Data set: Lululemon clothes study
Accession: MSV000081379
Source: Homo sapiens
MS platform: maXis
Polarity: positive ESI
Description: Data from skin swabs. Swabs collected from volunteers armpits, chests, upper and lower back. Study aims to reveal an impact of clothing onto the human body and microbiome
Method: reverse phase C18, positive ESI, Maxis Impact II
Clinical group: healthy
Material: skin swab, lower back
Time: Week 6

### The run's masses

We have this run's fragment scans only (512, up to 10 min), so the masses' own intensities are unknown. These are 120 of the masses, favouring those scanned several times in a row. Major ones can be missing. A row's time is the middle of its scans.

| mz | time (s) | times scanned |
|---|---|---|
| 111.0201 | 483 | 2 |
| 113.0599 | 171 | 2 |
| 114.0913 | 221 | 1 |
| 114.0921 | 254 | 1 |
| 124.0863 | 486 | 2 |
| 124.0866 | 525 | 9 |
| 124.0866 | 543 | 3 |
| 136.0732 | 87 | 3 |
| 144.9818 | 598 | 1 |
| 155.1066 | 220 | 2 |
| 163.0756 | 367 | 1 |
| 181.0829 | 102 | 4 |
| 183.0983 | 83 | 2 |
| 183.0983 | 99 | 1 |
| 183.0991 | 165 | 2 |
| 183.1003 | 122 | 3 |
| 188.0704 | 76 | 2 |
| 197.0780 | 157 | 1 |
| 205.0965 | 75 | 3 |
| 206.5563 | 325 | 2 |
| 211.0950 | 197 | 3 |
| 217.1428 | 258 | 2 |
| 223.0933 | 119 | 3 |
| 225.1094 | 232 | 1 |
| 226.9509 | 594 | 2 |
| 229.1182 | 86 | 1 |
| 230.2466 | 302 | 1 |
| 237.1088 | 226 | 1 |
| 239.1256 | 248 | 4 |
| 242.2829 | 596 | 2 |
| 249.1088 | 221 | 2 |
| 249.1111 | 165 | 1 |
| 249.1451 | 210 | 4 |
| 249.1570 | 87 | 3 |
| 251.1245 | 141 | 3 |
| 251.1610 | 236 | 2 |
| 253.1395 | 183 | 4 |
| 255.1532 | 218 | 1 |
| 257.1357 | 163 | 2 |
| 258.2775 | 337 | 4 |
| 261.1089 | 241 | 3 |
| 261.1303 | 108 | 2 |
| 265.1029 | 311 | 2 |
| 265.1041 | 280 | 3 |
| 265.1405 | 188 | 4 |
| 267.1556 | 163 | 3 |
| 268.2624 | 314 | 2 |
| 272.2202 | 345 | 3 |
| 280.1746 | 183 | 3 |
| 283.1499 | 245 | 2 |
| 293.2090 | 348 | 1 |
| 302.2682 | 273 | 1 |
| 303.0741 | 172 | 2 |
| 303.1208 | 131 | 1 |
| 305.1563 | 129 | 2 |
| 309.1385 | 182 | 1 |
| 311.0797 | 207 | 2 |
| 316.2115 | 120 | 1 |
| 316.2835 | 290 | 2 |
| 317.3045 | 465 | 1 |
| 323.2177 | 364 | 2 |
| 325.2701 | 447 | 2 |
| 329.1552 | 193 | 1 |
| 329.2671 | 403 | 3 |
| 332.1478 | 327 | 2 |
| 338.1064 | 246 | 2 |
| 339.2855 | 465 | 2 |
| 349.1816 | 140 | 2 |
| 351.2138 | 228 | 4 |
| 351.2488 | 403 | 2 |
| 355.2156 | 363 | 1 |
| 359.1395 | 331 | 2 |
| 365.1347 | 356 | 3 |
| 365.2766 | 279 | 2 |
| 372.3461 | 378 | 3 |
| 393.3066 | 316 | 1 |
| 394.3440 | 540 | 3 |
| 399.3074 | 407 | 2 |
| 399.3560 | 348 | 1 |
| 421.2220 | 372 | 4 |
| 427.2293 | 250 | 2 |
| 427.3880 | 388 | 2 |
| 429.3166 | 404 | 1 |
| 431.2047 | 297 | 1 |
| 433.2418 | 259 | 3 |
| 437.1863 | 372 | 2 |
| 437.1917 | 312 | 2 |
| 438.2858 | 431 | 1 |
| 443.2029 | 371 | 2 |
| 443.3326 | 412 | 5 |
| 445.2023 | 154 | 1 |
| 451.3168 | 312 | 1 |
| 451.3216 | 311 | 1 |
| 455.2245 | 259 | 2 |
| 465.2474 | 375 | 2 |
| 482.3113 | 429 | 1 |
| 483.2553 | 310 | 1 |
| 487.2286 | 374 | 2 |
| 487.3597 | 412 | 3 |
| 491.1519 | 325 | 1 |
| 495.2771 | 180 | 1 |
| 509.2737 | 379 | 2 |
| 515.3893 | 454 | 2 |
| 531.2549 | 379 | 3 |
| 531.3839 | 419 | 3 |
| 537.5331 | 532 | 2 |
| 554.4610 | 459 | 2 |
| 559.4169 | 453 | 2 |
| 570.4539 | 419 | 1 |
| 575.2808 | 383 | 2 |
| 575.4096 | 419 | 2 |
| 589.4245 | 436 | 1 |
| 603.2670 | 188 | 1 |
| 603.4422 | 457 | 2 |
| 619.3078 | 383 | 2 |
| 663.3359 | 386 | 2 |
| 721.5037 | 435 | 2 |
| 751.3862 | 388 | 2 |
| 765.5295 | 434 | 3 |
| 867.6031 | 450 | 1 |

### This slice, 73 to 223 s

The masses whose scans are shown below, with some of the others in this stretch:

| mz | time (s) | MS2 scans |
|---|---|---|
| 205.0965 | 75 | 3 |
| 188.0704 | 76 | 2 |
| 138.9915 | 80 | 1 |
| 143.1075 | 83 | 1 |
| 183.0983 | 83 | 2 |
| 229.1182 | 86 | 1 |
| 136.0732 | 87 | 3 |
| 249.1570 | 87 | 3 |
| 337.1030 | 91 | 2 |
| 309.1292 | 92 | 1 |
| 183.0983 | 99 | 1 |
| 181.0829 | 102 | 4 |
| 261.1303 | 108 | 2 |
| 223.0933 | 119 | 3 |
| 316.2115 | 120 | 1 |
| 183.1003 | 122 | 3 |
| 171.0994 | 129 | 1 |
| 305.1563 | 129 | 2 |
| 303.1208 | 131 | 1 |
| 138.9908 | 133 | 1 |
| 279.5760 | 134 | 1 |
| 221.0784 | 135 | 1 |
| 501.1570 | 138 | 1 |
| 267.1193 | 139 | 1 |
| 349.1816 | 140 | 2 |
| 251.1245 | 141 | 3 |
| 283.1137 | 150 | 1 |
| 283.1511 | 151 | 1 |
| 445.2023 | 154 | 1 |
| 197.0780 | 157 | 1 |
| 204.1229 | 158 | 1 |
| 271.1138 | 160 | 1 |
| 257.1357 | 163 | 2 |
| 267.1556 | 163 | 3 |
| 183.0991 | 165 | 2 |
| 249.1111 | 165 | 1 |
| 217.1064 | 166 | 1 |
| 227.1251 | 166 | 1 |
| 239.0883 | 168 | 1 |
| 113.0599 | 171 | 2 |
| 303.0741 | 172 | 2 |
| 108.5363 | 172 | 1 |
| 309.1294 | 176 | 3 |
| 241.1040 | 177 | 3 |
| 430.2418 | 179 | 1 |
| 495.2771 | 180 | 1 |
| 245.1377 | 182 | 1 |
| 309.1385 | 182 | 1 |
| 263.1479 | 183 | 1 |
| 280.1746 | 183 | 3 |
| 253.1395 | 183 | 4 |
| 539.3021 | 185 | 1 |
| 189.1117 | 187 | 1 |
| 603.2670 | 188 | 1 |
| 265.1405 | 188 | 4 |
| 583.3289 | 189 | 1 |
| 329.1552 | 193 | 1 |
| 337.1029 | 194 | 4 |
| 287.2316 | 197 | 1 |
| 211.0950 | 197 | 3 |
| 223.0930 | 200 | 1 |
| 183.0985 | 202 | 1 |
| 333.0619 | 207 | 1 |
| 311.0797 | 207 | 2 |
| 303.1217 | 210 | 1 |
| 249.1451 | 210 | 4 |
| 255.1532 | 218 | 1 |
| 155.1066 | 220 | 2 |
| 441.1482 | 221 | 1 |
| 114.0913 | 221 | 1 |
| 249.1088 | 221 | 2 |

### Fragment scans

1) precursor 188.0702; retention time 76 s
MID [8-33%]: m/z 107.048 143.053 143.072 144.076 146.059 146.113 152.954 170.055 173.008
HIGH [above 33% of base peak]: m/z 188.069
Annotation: Best ion formula, uncertain: C11H10NO2+.

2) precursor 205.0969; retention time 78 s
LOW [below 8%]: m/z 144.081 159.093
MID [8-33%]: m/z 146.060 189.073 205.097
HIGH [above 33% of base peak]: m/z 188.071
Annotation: [M+H]+, C11H12N2O2, NC(Cc1c[nH]c2ccccc12)C(=O)O, Tryptophan [level 2] Could also be O=C(O)CNCc1c[nH]c2ccccc12.
Peaks:
m/z 144.081 C10H10N+
m/z 146.060 C9H8NO+
m/z 159.093 C10H11N2+
m/z 188.071 C11H10NO2+
m/z 205.097 C11H13N2O2+ precursor

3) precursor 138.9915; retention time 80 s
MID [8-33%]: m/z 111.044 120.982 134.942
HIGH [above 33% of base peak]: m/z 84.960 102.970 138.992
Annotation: Probably not a sample metabolite as such: calcium adduct ion, CaCH7O5+. Confidence 0.79.

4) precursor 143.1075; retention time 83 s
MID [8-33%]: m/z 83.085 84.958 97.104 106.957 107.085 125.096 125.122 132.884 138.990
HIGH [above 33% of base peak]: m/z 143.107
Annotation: Ion C8H15O2+, likely [M+H]+ of C8H14O2; structure open.

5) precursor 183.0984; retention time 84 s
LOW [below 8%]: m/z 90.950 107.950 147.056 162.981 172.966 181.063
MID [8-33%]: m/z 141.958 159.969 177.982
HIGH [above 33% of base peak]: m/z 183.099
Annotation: Reads as inorganic or metal-containing ion. A better scan would help confirm this. Confidence 0.78.

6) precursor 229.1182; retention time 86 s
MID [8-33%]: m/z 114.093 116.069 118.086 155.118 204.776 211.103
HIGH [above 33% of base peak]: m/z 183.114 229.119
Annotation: [M+H]+ of C10H16N2O4; a weak lead is Pyroglutamylvaline, CC(C)C(NC(=O)C1CCC(=O)N1)C(=O)O or something close to it. Confidence 0.50.
Chance of each structure for C10H16N2O4 [M+H]+:
Pyroglutamylvaline, CC(C)C(NC(=O)C1CCC(=O)N1)C(=O)O (0.31)
3-(3,6-dioxo-5-propan-2-ylpiperazin-2-yl)propanoic acid, CC(C)C1NC(=O)C(CCC(=O)O)NC1=O (0.11)
not listed (0.58)
Peaks:
m/z 114.093 C6H12NO+
m/z 116.069 C5H10NO2+
m/z 118.086 C5H12NO2+
m/z 155.118 C8H15N2O+
m/z 183.114 C9H15N2O2+
m/z 229.119 C10H17N2O4+ precursor

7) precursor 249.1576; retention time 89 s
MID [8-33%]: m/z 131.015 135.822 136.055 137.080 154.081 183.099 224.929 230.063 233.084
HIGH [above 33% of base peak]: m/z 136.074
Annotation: The ion is C12H22N2NaO2+. A better scan would help confirm this. Much of the strong signal is not assigned to this ion.

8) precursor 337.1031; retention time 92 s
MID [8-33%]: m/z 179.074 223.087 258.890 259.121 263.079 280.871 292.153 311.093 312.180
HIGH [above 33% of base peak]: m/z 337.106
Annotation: The ion is C18H18NaO5+. This ion alone may not settle the call.

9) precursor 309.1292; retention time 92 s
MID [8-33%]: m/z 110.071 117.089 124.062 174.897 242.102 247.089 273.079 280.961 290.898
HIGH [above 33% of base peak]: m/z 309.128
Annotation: Best ion formula, uncertain: C14H22NaO6+. This ion alone may not settle the call. Much of the strong signal is not assigned to this ion.

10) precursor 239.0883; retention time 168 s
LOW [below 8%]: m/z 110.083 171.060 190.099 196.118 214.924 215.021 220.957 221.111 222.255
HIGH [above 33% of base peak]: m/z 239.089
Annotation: Best ion formula, uncertain: C10H16NaO5+. This ion alone may not settle the call.

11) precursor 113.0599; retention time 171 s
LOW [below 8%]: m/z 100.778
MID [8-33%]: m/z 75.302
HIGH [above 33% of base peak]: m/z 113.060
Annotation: Best ion formula, uncertain: C6H9O2+. May be an in-source fragment.

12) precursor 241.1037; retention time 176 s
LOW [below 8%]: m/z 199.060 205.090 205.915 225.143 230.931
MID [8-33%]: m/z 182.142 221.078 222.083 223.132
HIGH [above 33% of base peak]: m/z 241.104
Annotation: Best ion formula, uncertain: C10H18NaO5+. This ion alone may not settle the call.

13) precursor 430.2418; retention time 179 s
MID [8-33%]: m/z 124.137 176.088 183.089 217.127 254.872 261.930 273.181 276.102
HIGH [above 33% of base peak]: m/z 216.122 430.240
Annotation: Best ion formula, uncertain: C21H36NO8+. A better scan would help confirm this.

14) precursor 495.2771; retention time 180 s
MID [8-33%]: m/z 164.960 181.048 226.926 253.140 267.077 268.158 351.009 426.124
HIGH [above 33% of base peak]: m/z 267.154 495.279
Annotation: Tentatively COCCOCCOCCOCCOCCOCCOCCOCCOCCOCCO (C21H44O11, [M+Na]+). This ion alone may not settle the call. Confidence 0.60.

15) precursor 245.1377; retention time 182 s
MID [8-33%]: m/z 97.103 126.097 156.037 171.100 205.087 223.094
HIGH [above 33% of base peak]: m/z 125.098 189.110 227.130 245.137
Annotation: Best ion formula, uncertain: C12H21O5+. Much of the strong signal is not assigned to this ion.

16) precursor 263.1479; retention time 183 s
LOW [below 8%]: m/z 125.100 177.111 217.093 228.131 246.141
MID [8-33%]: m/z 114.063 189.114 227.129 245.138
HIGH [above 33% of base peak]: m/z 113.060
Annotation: Best ion formula, uncertain: C12H23O6+. A better scan would help confirm this. Confidence 0.85.
Peaks:
m/z 113.060 C6H9O2+
m/z 177.111 C8H17O4+
m/z 189.114 C9H17O4+
m/z 227.129 C12H19O4+
m/z 245.138 C12H21O5+

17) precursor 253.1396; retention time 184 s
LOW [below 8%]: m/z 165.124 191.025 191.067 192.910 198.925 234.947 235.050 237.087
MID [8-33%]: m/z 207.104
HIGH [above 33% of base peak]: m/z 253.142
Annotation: Best ion formula, uncertain: C12H22NaO4+. A better scan would help confirm this.

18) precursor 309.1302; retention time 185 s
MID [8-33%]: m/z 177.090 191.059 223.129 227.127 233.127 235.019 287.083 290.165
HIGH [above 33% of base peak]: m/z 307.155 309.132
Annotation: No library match. Formula: undetermined. Mass differences fit C3H2O3 to 223.129, C5H8O4 to 177.090.

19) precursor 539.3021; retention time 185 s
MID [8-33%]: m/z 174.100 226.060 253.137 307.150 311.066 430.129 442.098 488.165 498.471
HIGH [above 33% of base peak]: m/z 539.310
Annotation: The ion is C23H48NaO12+. This ion alone may not settle the call. Much of the strong signal is not assigned to this ion.

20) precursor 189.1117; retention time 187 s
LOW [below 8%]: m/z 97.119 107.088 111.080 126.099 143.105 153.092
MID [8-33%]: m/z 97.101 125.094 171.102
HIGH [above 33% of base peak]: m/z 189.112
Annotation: Tentatively Azelaic acid, O=C(O)CCCCCCCC(=O)O (C9H16O4, [M+H]+). Confidence 0.68.
Chance of each structure for C9H16O4 [M+H]+:
Azelaic acid, O=C(O)CCCCCCCC(=O)O (0.68)
not listed (0.32)
Peaks:
m/z 97.101 C7H13+
m/z 111.080 C7H11O+
m/z 125.094 C8H13O+
m/z 143.105 C8H15O2+
m/z 153.092 C9H13O2+
m/z 171.102 C9H15O3+
m/z 189.112 C9H17O4+ precursor

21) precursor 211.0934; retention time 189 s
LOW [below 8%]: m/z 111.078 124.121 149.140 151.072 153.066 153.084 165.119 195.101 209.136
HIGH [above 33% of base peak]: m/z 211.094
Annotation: The ion is C9H16NaO4+. This ion alone may not settle the call.

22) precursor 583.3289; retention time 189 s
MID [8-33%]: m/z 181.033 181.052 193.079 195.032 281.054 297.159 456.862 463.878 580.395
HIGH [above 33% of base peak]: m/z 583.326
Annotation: Best ion formula, uncertain: C25H52NaO13+. This ion alone may not settle the call.

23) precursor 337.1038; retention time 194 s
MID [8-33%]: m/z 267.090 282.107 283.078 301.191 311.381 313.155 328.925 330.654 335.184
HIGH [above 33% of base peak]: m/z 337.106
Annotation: Best ion formula, uncertain: C18H18NaO5+. This ion alone may not settle the call.

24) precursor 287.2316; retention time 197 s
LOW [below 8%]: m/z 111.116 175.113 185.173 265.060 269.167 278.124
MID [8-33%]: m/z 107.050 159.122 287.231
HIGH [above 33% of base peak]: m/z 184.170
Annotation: Best ion formula, uncertain: C15H31N2O3+. A better scan would help confirm this. Confidence 0.90.
Chance of each structure for C15H30N2O3 [M+H]+:
carboxymethyl-dimethyl-[3-(octanoylamino)propyl]azanium, CCCCCCCC(=O)NCCC[N+](C)(C)CC(=O)[O-] (0.19)
not listed (0.81)
Peaks:
m/z 107.050 C7H7O+
m/z 111.116 C8H15+
m/z 184.170 C11H22NO+
m/z 287.231 C15H31N2O3+ precursor

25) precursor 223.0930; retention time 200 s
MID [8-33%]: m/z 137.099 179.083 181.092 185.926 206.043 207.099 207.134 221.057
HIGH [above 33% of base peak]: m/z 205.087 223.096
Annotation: Best ion formula, uncertain: C10H16NaO4+. This ion alone may not settle the call.

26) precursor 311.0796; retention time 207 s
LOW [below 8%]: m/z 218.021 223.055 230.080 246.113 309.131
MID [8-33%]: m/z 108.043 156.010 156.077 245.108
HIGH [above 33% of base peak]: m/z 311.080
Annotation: Tentatively Sulfadimethoxine, COc1cc(NS(=O)(=O)c2ccc(N)cc2)nc(OC)n1 (C12H14N4O4S, [M+H]+). Confidence 0.57.
Chance of each structure for C12H14N4O4S [M+H]+:
Sulfadimethoxine, COc1cc(NS(=O)(=O)c2ccc(N)cc2)nc(OC)n1 (0.57)
Sulfadoxine, COc1ncnc(NS(=O)(=O)c2ccc(N)cc2)c1OC (0.17)
sulphamoprine, COc1cc(OC)nc(NS(=O)(=O)c2ccc(N)cc2)n1 (0.12)
not listed (0.14)
Peaks:
m/z 108.043 C6H6NO+
m/z 156.077 C6H10N3O2+
m/z 223.055 C10H11N2O2S+
m/z 311.080 C12H15N4O4S+ precursor

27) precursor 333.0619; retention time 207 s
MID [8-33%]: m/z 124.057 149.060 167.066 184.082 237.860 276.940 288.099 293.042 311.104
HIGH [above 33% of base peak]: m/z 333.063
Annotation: Elutes with scan 26, and the two masses fit one molecule, C12H14N4O4S, as [M+H]+ there and [M+Na]+ here. So this ion is probably C12H14N4NaO4S+.

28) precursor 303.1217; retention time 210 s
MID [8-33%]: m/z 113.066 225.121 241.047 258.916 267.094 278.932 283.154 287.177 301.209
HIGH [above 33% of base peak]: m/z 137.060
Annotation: Best ion formula, uncertain: C17H19O5+. A better scan would help confirm this. Much of the strong signal is not assigned to this ion.

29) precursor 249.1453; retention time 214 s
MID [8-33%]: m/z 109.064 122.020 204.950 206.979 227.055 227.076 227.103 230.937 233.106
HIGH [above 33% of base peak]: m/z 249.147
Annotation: Best ion formula, uncertain: C13H22NaO3+. This ion alone may not settle the call.

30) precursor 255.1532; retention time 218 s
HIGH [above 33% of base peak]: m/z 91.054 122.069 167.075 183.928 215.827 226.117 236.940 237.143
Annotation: Best ion formula, uncertain: C12H24NaO4+. This ion alone may not settle the call.

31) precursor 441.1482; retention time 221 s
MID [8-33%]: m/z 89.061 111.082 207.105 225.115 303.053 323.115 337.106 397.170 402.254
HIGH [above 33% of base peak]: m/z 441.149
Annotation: Best ion formula, uncertain: C22H26NaO8+. This ion alone may not settle the call.

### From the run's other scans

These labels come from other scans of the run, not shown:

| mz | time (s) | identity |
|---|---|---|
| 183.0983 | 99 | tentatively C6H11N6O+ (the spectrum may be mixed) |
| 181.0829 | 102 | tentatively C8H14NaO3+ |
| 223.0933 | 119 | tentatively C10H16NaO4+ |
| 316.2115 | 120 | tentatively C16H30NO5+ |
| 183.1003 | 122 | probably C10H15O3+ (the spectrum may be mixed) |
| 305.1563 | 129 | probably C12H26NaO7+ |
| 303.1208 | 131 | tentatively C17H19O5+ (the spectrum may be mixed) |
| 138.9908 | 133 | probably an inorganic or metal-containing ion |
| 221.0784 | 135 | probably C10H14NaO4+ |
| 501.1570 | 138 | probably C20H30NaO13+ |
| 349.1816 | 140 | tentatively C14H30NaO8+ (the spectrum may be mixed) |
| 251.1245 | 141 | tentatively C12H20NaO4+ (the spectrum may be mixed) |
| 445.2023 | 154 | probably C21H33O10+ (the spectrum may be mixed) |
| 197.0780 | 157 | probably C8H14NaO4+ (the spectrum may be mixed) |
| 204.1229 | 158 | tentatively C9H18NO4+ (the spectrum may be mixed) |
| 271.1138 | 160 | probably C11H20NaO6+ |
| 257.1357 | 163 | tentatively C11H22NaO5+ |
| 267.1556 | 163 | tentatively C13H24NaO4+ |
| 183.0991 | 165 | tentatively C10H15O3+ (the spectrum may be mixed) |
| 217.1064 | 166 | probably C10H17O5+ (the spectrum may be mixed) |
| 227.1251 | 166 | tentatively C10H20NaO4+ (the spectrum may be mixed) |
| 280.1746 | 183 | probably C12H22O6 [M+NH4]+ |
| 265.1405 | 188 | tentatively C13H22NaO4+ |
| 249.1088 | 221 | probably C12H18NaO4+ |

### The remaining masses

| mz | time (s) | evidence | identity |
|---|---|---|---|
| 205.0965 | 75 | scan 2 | putatively Tryptophan or an isomer, C11H12N2O2 [M+H]+ |
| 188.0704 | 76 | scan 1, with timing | probably [M+H-NH3]+ of the molecule that gives 205.0965 (putatively Tryptophan or an isomer) |
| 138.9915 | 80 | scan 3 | probably a calcium adduct ion |
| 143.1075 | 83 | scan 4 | probably C8H14O2 [M+H]+ |
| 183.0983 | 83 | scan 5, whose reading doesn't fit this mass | unlabelled |
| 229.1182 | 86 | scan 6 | tentatively Pyroglutamylvaline or an isomer, C10H16N2O4 [M+H]+ |
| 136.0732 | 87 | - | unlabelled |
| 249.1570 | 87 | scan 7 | probably C12H22N2NaO2+ (the spectrum may be mixed) |
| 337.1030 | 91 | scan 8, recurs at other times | probably C18H18NaO5+ (perhaps background, or a peak's tail) |
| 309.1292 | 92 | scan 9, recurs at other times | tentatively C14H22NaO6+ (the spectrum may be mixed) (perhaps background, or a peak's tail) |
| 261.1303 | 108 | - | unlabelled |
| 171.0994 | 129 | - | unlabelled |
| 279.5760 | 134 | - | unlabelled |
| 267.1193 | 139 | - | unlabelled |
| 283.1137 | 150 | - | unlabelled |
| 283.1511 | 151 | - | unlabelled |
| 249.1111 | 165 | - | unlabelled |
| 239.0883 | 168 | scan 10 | tentatively C10H16NaO5+ |
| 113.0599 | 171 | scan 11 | tentatively C6H9O2+ |
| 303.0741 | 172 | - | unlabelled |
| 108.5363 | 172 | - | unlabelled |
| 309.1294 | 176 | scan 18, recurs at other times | unlabelled (perhaps background, or a peak's tail) |
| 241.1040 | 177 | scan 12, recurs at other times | tentatively C10H18NaO5+ (perhaps background, or a peak's tail) |
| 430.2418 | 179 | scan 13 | tentatively C21H36NO8+ |
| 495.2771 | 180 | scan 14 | tentatively COCCOCCOCCOCCOCCOCCOCCOCCOCCOCCO, C21H44O11 [M+Na]+, usually a lab contaminant |
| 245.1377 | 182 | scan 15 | tentatively C12H21O5+ (the spectrum may be mixed) |
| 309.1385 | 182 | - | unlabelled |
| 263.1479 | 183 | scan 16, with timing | probably [M+H]+ of the molecule that gives 280.1746 (C12H22O6) |
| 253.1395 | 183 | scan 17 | tentatively C12H22NaO4+ |
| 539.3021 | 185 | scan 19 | probably C23H48NaO12+ (the spectrum may be mixed) |
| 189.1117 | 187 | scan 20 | tentatively Azelaic acid, C9H16O4 [M+H]+ |
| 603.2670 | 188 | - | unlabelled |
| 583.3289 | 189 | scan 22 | tentatively C25H52NaO13+ |
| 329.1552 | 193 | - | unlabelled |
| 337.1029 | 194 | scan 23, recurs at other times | tentatively C18H18NaO5+ (perhaps background, or a peak's tail) |
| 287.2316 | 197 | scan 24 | tentatively C15H31N2O3+ |
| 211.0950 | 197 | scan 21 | probably C9H16NaO4+ |
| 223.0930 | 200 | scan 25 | tentatively C10H16NaO4+ |
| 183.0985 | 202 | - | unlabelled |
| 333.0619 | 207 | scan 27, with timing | probably [M+Na]+ of the molecule that gives 311.0797 (tentatively Sulfadimethoxine), often an added standard |
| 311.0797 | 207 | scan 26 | tentatively Sulfadimethoxine, C12H14N4O4S [M+H]+, often an added standard |
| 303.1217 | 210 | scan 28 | tentatively C17H19O5+ (the spectrum may be mixed) |
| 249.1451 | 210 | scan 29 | tentatively C13H22NaO3+ |
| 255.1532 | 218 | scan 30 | tentatively C12H24NaO4+ |
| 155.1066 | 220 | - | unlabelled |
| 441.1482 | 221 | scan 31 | tentatively C22H26NaO8+ |
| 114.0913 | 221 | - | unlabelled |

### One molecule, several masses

- At 75 s, 2 masses probably come from one molecule, putatively Tryptophan or an isomer (C11H12N2O2): 205.0965 [M+H]+ and 188.0704 [M+H-NH3]+.
- At 183 s, 2 masses probably come from one molecule, C12H22O6: 280.1746 [M+NH4]+ and 263.1479 [M+H]+.
- At 207 s, 2 masses probably come from one molecule, tentatively Sulfadimethoxine (C12H14N4O4S), often an added standard: 311.0797 [M+H]+ and 333.0619 [M+Na]+.